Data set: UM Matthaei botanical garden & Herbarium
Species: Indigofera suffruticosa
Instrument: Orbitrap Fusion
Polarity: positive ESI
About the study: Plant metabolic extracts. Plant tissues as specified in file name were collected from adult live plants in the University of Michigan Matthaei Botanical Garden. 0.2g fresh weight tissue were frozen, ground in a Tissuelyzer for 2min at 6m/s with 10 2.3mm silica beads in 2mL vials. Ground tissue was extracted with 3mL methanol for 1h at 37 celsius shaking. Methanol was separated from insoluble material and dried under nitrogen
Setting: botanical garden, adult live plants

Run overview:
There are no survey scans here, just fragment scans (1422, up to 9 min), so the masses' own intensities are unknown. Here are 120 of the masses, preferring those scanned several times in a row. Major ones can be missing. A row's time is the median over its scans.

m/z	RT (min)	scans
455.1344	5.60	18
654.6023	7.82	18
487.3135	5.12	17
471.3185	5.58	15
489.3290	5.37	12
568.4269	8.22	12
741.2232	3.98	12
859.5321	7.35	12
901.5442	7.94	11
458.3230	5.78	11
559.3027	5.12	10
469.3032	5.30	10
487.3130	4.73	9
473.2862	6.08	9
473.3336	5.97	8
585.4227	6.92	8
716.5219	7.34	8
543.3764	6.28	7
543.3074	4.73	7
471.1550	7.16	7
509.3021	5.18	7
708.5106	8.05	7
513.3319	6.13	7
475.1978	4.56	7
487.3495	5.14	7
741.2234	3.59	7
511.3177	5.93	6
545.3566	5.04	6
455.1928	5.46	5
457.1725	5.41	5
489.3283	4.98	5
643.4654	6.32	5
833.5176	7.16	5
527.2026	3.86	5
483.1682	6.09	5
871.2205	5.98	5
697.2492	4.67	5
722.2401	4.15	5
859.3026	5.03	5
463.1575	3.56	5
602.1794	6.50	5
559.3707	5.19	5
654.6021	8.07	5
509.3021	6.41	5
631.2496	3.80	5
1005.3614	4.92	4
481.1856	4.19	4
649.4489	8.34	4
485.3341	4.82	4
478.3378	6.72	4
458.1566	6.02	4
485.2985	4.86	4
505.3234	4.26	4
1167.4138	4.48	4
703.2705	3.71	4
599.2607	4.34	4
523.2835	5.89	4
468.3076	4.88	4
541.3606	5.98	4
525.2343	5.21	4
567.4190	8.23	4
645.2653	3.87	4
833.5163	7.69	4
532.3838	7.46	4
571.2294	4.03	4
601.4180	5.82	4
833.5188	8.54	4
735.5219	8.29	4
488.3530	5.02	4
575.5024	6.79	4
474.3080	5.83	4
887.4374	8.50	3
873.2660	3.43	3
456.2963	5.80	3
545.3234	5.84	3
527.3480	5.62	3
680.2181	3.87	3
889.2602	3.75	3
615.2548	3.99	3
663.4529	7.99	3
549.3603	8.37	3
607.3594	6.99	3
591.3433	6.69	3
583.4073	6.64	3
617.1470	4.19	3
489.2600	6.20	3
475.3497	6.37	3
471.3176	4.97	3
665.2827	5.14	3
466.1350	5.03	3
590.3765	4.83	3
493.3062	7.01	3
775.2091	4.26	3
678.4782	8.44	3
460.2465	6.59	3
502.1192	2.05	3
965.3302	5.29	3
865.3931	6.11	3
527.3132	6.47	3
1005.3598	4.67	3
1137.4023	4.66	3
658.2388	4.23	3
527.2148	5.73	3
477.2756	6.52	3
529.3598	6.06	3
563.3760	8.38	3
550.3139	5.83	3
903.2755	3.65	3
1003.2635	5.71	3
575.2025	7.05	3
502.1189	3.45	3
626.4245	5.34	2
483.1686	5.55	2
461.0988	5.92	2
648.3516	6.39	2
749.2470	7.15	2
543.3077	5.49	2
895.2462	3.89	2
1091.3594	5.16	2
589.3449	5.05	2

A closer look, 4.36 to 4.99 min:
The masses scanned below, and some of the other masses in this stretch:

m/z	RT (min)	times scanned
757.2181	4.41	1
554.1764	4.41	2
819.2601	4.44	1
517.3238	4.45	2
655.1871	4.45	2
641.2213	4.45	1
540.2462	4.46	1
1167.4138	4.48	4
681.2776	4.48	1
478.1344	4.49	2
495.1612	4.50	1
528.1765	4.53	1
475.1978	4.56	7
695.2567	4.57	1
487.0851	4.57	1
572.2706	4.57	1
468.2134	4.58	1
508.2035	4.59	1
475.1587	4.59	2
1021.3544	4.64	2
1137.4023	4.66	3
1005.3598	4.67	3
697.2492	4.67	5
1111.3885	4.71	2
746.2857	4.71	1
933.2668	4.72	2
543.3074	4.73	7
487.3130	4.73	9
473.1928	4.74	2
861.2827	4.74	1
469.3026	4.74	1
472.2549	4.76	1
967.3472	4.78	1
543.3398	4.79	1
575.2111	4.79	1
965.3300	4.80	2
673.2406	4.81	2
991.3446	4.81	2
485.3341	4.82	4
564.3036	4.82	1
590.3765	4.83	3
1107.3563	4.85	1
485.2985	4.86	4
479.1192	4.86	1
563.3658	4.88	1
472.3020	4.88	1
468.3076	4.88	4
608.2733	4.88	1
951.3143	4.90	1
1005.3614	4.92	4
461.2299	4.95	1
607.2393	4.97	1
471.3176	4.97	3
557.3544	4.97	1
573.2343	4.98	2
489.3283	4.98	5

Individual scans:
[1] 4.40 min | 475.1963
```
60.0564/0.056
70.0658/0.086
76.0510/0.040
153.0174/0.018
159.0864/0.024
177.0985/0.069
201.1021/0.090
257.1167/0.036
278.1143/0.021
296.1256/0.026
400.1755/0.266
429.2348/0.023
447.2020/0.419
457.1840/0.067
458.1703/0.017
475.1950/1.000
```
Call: Ion formula probably C26H27N4O5+. A better scan would help confirm this. Estimated probability 0.76.
Peaks:
  m/z 70.0658 C4H8N+
  m/z 177.0985 C5H13N4O3+
  m/z 201.1021 C12H13N2O+
  m/z 257.1167 C16H17O3+
  m/z 278.1143 C13H16N3O4+
  m/z 296.1256 C13H18N3O5+
  m/z 400.1755 C20H24N4O5+•
  m/z 447.2020 C25H27N4O4+ (loss of CO)
  m/z 458.1703 C26H24N3O5+ (loss of NH3)
  m/z 475.1950 C26H27N4O5+ (precursor)

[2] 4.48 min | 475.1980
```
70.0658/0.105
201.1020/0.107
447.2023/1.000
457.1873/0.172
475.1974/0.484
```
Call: C26H27N4O5+; most likely C26H26N4O5 as [M+H]+. No structure assigned. Estimated probability 0.76.
Peaks:
  m/z 70.0658 C4H8N+
  m/z 201.1020 C12H13N2O+
  m/z 447.2023 C25H27N4O4+ (loss of CO)
  m/z 457.1873 C26H25N4O4+ (loss of H2O)
  m/z 475.1974 C26H27N4O5+ (precursor)

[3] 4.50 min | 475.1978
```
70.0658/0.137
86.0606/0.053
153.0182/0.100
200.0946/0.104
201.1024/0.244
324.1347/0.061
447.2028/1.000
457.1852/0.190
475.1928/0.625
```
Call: Losses from the precursor: CO to 447.2028. Low-mass fragments fit 86.0606 C4H8NO+, 70.0658 C4H8N+. Tentative formulas, best first: C26H27N4O5+, score 0.34. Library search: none.

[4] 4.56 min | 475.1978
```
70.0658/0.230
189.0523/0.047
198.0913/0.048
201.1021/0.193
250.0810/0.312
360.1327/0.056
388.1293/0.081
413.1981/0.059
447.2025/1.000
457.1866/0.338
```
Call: Losses from the precursor: H2O to 457.1866, CO to 447.2025. Low-mass fragments fit 70.0658 C4H8N+. Possible markers: 70.0658 (proline immonium). No confident formula. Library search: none.

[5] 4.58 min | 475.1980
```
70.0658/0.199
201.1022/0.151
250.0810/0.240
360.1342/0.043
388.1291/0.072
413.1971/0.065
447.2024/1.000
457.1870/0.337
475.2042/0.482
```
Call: C26H27N4O5+; most likely C26H26N4O5 as [M+H]+. No structure assigned. Estimated probability 0.76.
Peaks:
  m/z 70.0658 C4H8N+
  m/z 201.1022 C12H13N2O+
  m/z 360.1342 C21H18N3O3+
  m/z 388.1291 C22H18N3O4+ (loss of C4H9NO)
  m/z 413.1971 C25H25N4O2+ (loss of CH2O3)
  m/z 447.2024 C25H27N4O4+ (loss of CO)
  m/z 457.1870 C26H25N4O4+ (loss of H2O)

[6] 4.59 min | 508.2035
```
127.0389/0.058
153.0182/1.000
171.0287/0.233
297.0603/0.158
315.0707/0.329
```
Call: C21H34NO13+; most likely C21H30O13 as [M+NH4]+. No structure assigned. A better scan would help confirm this. Estimated probability 0.72.
Peaks:
  m/z 127.0389 C6H7O3+
  m/z 153.0182 C7H5O4+
  m/z 171.0287 C7H7O5+
  m/z 315.0707 C13H15O9+

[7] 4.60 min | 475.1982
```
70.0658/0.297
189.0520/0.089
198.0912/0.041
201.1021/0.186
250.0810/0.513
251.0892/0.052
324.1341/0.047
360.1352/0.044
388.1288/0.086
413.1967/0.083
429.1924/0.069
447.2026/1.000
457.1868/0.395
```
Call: Losses from the precursor: H2O to 457.1868, CO to 447.2026. Low-mass fragments fit 70.0658 C4H8N+. Possible markers: 70.0658 (proline immonium). No confident formula. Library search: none.

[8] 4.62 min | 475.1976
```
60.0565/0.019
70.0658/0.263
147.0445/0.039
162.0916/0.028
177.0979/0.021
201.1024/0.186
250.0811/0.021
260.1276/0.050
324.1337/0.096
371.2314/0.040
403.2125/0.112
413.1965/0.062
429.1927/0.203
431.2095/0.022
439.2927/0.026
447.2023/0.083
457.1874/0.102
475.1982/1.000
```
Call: Ion formula probably C26H27N4O5+. Estimated probability 0.65.
Peaks:
  m/z 70.0658 C4H8N+
  m/z 147.0445 C9H7O2+
  m/z 162.0916 C10H12NO+
  m/z 177.0979 C5H13N4O3+
  m/z 201.1024 C12H13N2O+
  m/z 250.0811 C11H12N3O4+
  m/z 260.1276 C15H18NO3+
  m/z 324.1337 C18H18N3O3+
  m/z 403.2125 C24H27N4O2+ (loss of C2O3)
  m/z 413.1965 C25H25N4O2+ (loss of CH2O3)
  m/z 429.1927 C25H25N4O3+ (loss of CH2O2)
  m/z 431.2095 C25H27N4O3+ (loss of CO2)
  m/z 447.2023 C25H27N4O4+ (loss of CO)
  m/z 457.1874 C26H25N4O4+ (loss of H2O)
  m/z 475.1982 C26H27N4O5+ (precursor)

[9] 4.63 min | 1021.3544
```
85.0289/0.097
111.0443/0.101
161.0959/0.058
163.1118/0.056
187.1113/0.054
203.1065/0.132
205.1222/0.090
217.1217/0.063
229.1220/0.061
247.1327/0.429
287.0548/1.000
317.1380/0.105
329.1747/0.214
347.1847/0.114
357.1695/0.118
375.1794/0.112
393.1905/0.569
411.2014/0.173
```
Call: Ion formula probably C48H61O24+. Estimated probability 0.79. Likely class: Flavonoids.
Peaks:
  m/z 85.0289 C4H5O2+
  m/z 111.0443 C6H7O2+
  m/z 161.0959 C11H13O+
  m/z 163.1118 C11H15O+
  m/z 187.1113 C13H15O+
  m/z 203.1065 C13H15O2+
  m/z 205.1222 C13H17O2+
  m/z 217.1217 C14H17O2+
  m/z 229.1220 C15H17O2+
  m/z 247.1327 C15H19O3+
  m/z 287.0548 C15H11O6+
  m/z 317.1380 C18H21O5+
  m/z 329.1747 C20H25O4+
  m/z 347.1847 C20H27O5+
  m/z 357.1695 C21H25O5+
  m/z 375.1794 C21H27O6+
  m/z 393.1905 C21H29O7+
  m/z 411.2014 C21H31O8+

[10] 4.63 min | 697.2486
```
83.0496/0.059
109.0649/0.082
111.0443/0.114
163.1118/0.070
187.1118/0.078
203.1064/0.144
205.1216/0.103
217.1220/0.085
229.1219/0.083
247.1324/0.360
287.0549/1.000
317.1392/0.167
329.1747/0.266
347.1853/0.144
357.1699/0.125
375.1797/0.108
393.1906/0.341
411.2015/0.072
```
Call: Ion formula probably C36H41O14+. Estimated probability 0.79.
Peaks:
  m/z 83.0496 C5H7O+
  m/z 109.0649 C7H9O+
  m/z 111.0443 C6H7O2+
  m/z 163.1118 C11H15O+
  m/z 187.1118 C13H15O+
  m/z 203.1064 C13H15O2+
  m/z 205.1216 C13H17O2+
  m/z 217.1220 C14H17O2+
  m/z 229.1219 C15H17O2+
  m/z 247.1324 C15H19O3+
  m/z 287.0549 C15H11O6+
  m/z 317.1392 C18H21O5+
  m/z 329.1747 C20H25O4+
  m/z 347.1853 C20H27O5+
  m/z 357.1699 C21H25O5+
  m/z 375.1797 C21H27O6+
  m/z 393.1906 C21H29O7+
  m/z 411.2015 C21H31O8+

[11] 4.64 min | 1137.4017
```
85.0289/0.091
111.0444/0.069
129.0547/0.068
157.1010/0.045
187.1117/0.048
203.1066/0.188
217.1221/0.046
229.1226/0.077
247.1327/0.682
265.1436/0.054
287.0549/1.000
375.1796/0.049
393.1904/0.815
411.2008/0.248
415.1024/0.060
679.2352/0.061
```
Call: Low-mass fragments fit 129.0547 C6H9O3+, 111.0444 C6H7O2+, 85.0289 C4H5O2+. No confident formula. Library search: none.

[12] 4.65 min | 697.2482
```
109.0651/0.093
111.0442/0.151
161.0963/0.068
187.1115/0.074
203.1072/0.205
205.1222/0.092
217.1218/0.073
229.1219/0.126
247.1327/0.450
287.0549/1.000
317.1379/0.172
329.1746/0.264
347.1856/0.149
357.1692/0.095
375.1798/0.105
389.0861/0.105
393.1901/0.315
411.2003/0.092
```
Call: Ion formula probably C36H41O14+. Estimated probability 0.79.
Peaks:
  m/z 109.0651 C7H9O+
  m/z 111.0442 C6H7O2+
  m/z 161.0963 C11H13O+
  m/z 187.1115 C13H15O+
  m/z 203.1072 C13H15O2+
  m/z 205.1222 C13H17O2+
  m/z 217.1218 C14H17O2+
  m/z 229.1219 C15H17O2+
  m/z 247.1327 C15H19O3+
  m/z 287.0549 C15H11O6+
  m/z 317.1379 C18H21O5+
  m/z 329.1746 C20H25O4+
  m/z 347.1856 C20H27O5+
  m/z 357.1692 C21H25O5+
  m/z 375.1798 C21H27O6+
  m/z 389.0861 C19H17O9+
  m/z 393.1901 C21H29O7+
  m/z 411.2003 C21H31O8+

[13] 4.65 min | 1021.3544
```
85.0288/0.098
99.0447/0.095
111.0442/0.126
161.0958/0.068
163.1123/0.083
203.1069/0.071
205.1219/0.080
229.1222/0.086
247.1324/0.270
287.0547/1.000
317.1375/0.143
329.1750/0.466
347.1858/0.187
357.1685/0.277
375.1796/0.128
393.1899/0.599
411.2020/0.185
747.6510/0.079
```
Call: C48H61O24+; most likely C48H60O24 as [M+H]+. No structure assigned. Estimated probability 0.79. Likely class: Flavonoids.
Peaks:
  m/z 85.0288 C4H5O2+
  m/z 99.0447 C5H7O2+
  m/z 111.0442 C6H7O2+
  m/z 161.0958 C11H13O+
  m/z 163.1123 C11H15O+
  m/z 203.1069 C13H15O2+
  m/z 205.1219 C13H17O2+
  m/z 229.1222 C15H17O2+
  m/z 247.1324 C15H19O3+
  m/z 287.0547 C15H11O6+
  m/z 317.1375 C18H21O5+
  m/z 329.1750 C20H25O4+
  m/z 347.1858 C20H27O5+
  m/z 357.1685 C21H25O5+
  m/z 375.1796 C21H27O6+
  m/z 393.1899 C21H29O7+
  m/z 411.2020 C21H31O8+

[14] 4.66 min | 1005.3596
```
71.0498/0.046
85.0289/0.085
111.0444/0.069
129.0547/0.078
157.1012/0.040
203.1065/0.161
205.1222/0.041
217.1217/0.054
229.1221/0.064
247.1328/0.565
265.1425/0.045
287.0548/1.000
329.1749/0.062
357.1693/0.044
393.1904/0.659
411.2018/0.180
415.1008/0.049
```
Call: Ion formula probably C44H62NO25+. What was isolated is the M+1 isotope of that ion. Estimated probability 0.62.

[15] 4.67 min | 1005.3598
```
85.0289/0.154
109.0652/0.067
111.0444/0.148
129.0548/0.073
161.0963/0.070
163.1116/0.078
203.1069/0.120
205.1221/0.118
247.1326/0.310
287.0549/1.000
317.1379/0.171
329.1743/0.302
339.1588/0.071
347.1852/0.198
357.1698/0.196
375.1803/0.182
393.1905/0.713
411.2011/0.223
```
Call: Ion formula probably C44H62NO25+. What was isolated is the M+1 isotope of that ion. Estimated probability 0.63.

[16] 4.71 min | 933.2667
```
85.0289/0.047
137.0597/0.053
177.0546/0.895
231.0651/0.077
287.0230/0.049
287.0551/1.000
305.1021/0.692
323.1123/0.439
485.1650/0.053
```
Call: Ion formula C43H49O23+; adduct and structure open. Estimated probability 1.00. Likely class: Flavonoids.
Peaks:
  m/z 85.0289 C4H5O2+
  m/z 137.0597 C8H9O2+
  m/z 177.0546 C10H9O3+
  m/z 231.0651 C13H11O4+
  m/z 287.0551 C15H11O6+
  m/z 305.1021 C16H17O6+
  m/z 323.1123 C16H19O7+
  m/z 485.1650 C22H29O12+

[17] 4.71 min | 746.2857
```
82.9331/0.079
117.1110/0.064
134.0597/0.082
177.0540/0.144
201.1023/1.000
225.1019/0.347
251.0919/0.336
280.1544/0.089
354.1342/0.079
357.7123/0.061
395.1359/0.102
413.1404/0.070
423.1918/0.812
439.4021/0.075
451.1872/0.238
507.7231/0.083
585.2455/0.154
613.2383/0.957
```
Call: Ion formula C33H48NO18+; adduct and structure open. A better scan would help confirm this.

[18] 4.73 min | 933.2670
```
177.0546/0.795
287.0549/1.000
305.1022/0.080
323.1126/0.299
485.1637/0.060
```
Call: Ion formula C43H49O23+; adduct and structure open. Estimated probability 1.00. Likely class: Flavonoids.
Peaks:
  m/z 177.0546 C10H9O3+
  m/z 287.0549 C15H11O6+
  m/z 305.1022 C16H17O6+
  m/z 323.1126 C16H19O7+
  m/z 485.1637 C22H29O12+

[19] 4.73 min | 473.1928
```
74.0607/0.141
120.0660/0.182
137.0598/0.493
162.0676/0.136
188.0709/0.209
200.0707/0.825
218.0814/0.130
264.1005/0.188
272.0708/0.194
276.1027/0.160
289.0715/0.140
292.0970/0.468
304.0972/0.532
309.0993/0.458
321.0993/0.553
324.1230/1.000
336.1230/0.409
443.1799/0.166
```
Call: Low-mass fragments fit 120.0660 C4H10NO3+, 74.0607 C3H8NO+. No confident formula. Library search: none.

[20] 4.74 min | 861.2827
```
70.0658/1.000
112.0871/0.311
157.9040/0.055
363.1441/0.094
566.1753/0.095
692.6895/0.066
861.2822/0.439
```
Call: Low-mass fragments fit 112.0871 C5H10N3+, 70.0658 C4H8N+. Possible markers: 70.0658 (proline immonium). No confident formula. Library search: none.

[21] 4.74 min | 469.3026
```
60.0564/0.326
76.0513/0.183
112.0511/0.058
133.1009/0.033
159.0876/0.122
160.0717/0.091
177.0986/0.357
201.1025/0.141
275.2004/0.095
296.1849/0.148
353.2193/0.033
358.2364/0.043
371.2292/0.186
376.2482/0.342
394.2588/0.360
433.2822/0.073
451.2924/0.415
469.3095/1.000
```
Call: Losses from the precursor: H2O to 451.2924, 2 H2O to 433.2822. Low-mass fragments fit 133.1009 C10H13+. Tentative formulas, best first: C23H41N4O6+, score 0.46. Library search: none.

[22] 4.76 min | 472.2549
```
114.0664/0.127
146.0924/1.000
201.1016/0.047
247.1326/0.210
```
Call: Ion formula probably C23H38NO9+. A better scan would help confirm this.

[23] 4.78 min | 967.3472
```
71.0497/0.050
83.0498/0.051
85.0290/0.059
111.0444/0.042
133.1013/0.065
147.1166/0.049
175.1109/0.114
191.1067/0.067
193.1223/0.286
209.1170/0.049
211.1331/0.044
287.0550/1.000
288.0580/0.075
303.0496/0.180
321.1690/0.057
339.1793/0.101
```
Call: Low-mass fragments fit 133.1013 C10H13+, 85.0290 C4H5O2+, 83.0498 C5H7O+, 71.0497 C4H7O+. No confident formula. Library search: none.

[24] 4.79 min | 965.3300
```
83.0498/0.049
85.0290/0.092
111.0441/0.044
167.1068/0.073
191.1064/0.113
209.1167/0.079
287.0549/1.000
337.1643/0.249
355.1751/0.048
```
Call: Ion formula probably C45H57O23+. Estimated probability 0.79.
Peaks:
  m/z 83.0498 C5H7O+
  m/z 85.0290 C4H5O2+
  m/z 111.0441 C6H7O2+
  m/z 167.1068 C10H15O2+
  m/z 191.1064 C12H15O2+
  m/z 209.1167 C12H17O3+
  m/z 287.0549 C15H11O6+
  m/z 337.1643 C18H25O6+
  m/z 355.1751 C18H27O7+

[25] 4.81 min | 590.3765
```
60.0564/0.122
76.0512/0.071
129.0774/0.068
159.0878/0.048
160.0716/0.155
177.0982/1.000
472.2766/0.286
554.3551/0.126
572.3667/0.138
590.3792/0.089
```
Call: Losses from the precursor: H2O to 572.3667, 2 H2O to 554.3551. No confident formula. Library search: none.

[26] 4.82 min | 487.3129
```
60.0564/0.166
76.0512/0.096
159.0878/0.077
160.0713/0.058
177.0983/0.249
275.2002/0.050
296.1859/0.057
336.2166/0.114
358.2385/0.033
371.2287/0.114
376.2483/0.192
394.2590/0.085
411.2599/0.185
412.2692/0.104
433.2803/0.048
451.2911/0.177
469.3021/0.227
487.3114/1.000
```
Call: Losses from the precursor: H2O to 469.3021, 2 H2O to 451.2911, 3 H2O to 433.2803. Tentative formulas, best first: C23H43N4O7+, score 0.23. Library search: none.

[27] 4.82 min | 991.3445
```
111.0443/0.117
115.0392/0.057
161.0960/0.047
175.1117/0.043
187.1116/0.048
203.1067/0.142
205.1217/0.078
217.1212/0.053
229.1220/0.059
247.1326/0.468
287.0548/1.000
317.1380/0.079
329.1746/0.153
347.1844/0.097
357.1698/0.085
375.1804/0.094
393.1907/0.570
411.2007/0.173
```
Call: Low-mass fragments fit 115.0392 C5H7O3+, 111.0443 C6H7O2+. No confident formula. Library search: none.

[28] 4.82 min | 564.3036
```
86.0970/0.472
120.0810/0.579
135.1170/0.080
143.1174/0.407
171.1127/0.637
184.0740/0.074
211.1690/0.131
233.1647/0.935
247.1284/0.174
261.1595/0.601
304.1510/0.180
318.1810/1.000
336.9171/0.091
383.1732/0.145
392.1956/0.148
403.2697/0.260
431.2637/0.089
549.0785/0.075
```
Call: C27H42N5O8+; most likely C27H41N5O8 as [M+H]+. No structure assigned. Estimated probability 0.98. Likely class: Polypeptides.
Peaks:
  m/z 86.0970 C5H12N+
  m/z 120.0810 C8H10N+
  m/z 135.1170 C10H15+
  m/z 143.1174 C7H15N2O+
  m/z 171.1127 C8H15N2O2+
  m/z 211.1690 C13H23O2+
  m/z 233.1647 C14H21N2O+
  m/z 247.1284 C10H19N2O5+
  m/z 261.1595 C15H21N2O2+
  m/z 304.1510 C12H22N3O6+
  m/z 318.1810 C17H24N3O3+
  m/z 383.1732 C22H25NO5+•
  m/z 392.1956 C20H28N2O6+•

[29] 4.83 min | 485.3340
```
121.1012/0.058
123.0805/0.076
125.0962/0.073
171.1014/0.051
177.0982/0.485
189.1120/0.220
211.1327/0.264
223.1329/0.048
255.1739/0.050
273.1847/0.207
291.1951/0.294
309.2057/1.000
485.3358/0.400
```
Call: C24H45N4O6+; most likely C24H44N4O6 as [M+H]+. No structure assigned. Estimated probability 0.83. Likely class: Carboxylic acids and derivatives. A better scan would help confirm this.
Peaks:
  m/z 121.1012 C9H13+
  m/z 123.0805 C8H11O+
  m/z 125.0962 C8H13O+
  m/z 171.1014 C9H15O3+
  m/z 177.0982 C5H13N4O3+
  m/z 189.1120 C9H17O4+
  m/z 211.1327 C12H19O3+
  m/z 223.1329 C13H19O3+
  m/z 255.1739 C18H23O+
  m/z 291.1951 C18H27O3+
  m/z 309.2057 C18H29O4+
  m/z 485.3358 C24H45N4O6+ (precursor)

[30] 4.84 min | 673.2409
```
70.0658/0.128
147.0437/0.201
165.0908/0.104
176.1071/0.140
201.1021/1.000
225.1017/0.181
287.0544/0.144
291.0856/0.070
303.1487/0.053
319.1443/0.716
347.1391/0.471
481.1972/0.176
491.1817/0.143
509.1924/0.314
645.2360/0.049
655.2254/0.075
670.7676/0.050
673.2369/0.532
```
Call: Ion formula probably C36H37N2O11+. Estimated probability 0.51.
Peaks:
  m/z 70.0658 C4H8N+
  m/z 147.0437 C9H7O2+
  m/z 165.0908 C10H13O2+
  m/z 176.1071 C11H14NO+
  m/z 201.1021 C12H13N2O+
  m/z 225.1017 C14H13N2O+
  m/z 287.0544 C15H11O6+
  m/z 291.0856 C15H15O6+
  m/z 303.1487 C20H19N2O+
  m/z 319.1443 C20H19N2O2+
  m/z 347.1391 C21H19N2O3+
  m/z 481.1972 C26H29N2O7+
  m/z 491.1817 C27H27N2O7+
  m/z 509.1924 C27H29N2O8+
  m/z 673.2369 C36H37N2O11+ (precursor)

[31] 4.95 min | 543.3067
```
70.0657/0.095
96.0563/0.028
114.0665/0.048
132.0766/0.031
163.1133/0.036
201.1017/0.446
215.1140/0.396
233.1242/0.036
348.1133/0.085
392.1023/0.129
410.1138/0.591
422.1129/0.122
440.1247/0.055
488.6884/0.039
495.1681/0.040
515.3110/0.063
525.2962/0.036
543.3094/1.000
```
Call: Losses from the precursor: CO to 515.3110. Low-mass fragments fit 70.0657 C4H8N+. Possible markers: 70.0657 (proline immonium). No confident formula. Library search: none.

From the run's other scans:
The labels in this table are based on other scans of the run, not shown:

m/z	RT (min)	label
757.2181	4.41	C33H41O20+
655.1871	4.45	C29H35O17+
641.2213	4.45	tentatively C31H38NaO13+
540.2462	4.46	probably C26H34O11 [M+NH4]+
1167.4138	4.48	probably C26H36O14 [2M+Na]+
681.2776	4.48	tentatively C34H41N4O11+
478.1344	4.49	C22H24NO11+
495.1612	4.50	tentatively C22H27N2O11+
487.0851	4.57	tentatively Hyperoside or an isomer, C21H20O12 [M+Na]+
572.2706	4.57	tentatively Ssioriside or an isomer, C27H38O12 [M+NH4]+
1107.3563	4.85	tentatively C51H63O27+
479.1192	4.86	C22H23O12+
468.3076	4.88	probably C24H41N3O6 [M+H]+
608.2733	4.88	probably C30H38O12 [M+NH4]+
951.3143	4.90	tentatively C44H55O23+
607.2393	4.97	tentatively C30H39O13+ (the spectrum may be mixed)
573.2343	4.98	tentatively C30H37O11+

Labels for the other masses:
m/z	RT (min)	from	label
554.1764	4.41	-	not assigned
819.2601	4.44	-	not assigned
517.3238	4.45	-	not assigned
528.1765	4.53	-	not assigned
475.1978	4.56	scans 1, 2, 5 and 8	probably C26H26N4O5 [M+H]+
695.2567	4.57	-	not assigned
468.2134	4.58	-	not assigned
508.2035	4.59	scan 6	probably C21H30O13 [M+NH4]+
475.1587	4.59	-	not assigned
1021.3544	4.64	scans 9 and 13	probably C48H60O24 [M+H]+
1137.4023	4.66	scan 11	not assigned
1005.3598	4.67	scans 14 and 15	perhaps an isotope peak of C44H62NO25+
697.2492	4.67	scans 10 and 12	tentatively C36H41O14+
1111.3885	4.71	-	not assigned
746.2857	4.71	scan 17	probably C33H48NO18+
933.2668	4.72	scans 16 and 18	C43H49O23+
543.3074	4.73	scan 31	not assigned
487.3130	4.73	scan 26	not assigned
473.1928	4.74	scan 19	not assigned
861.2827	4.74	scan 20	not assigned
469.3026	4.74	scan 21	not assigned
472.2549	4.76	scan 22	tentatively C23H38NO9+
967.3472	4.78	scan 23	not assigned
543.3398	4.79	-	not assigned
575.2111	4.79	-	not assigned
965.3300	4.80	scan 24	tentatively C45H57O23+
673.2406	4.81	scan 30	tentatively C36H37N2O11+
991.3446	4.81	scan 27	not assigned
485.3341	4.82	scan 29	probably C24H44N4O6 [M+H]+
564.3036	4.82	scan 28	probably C27H41N5O8 [M+H]+
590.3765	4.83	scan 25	not assigned
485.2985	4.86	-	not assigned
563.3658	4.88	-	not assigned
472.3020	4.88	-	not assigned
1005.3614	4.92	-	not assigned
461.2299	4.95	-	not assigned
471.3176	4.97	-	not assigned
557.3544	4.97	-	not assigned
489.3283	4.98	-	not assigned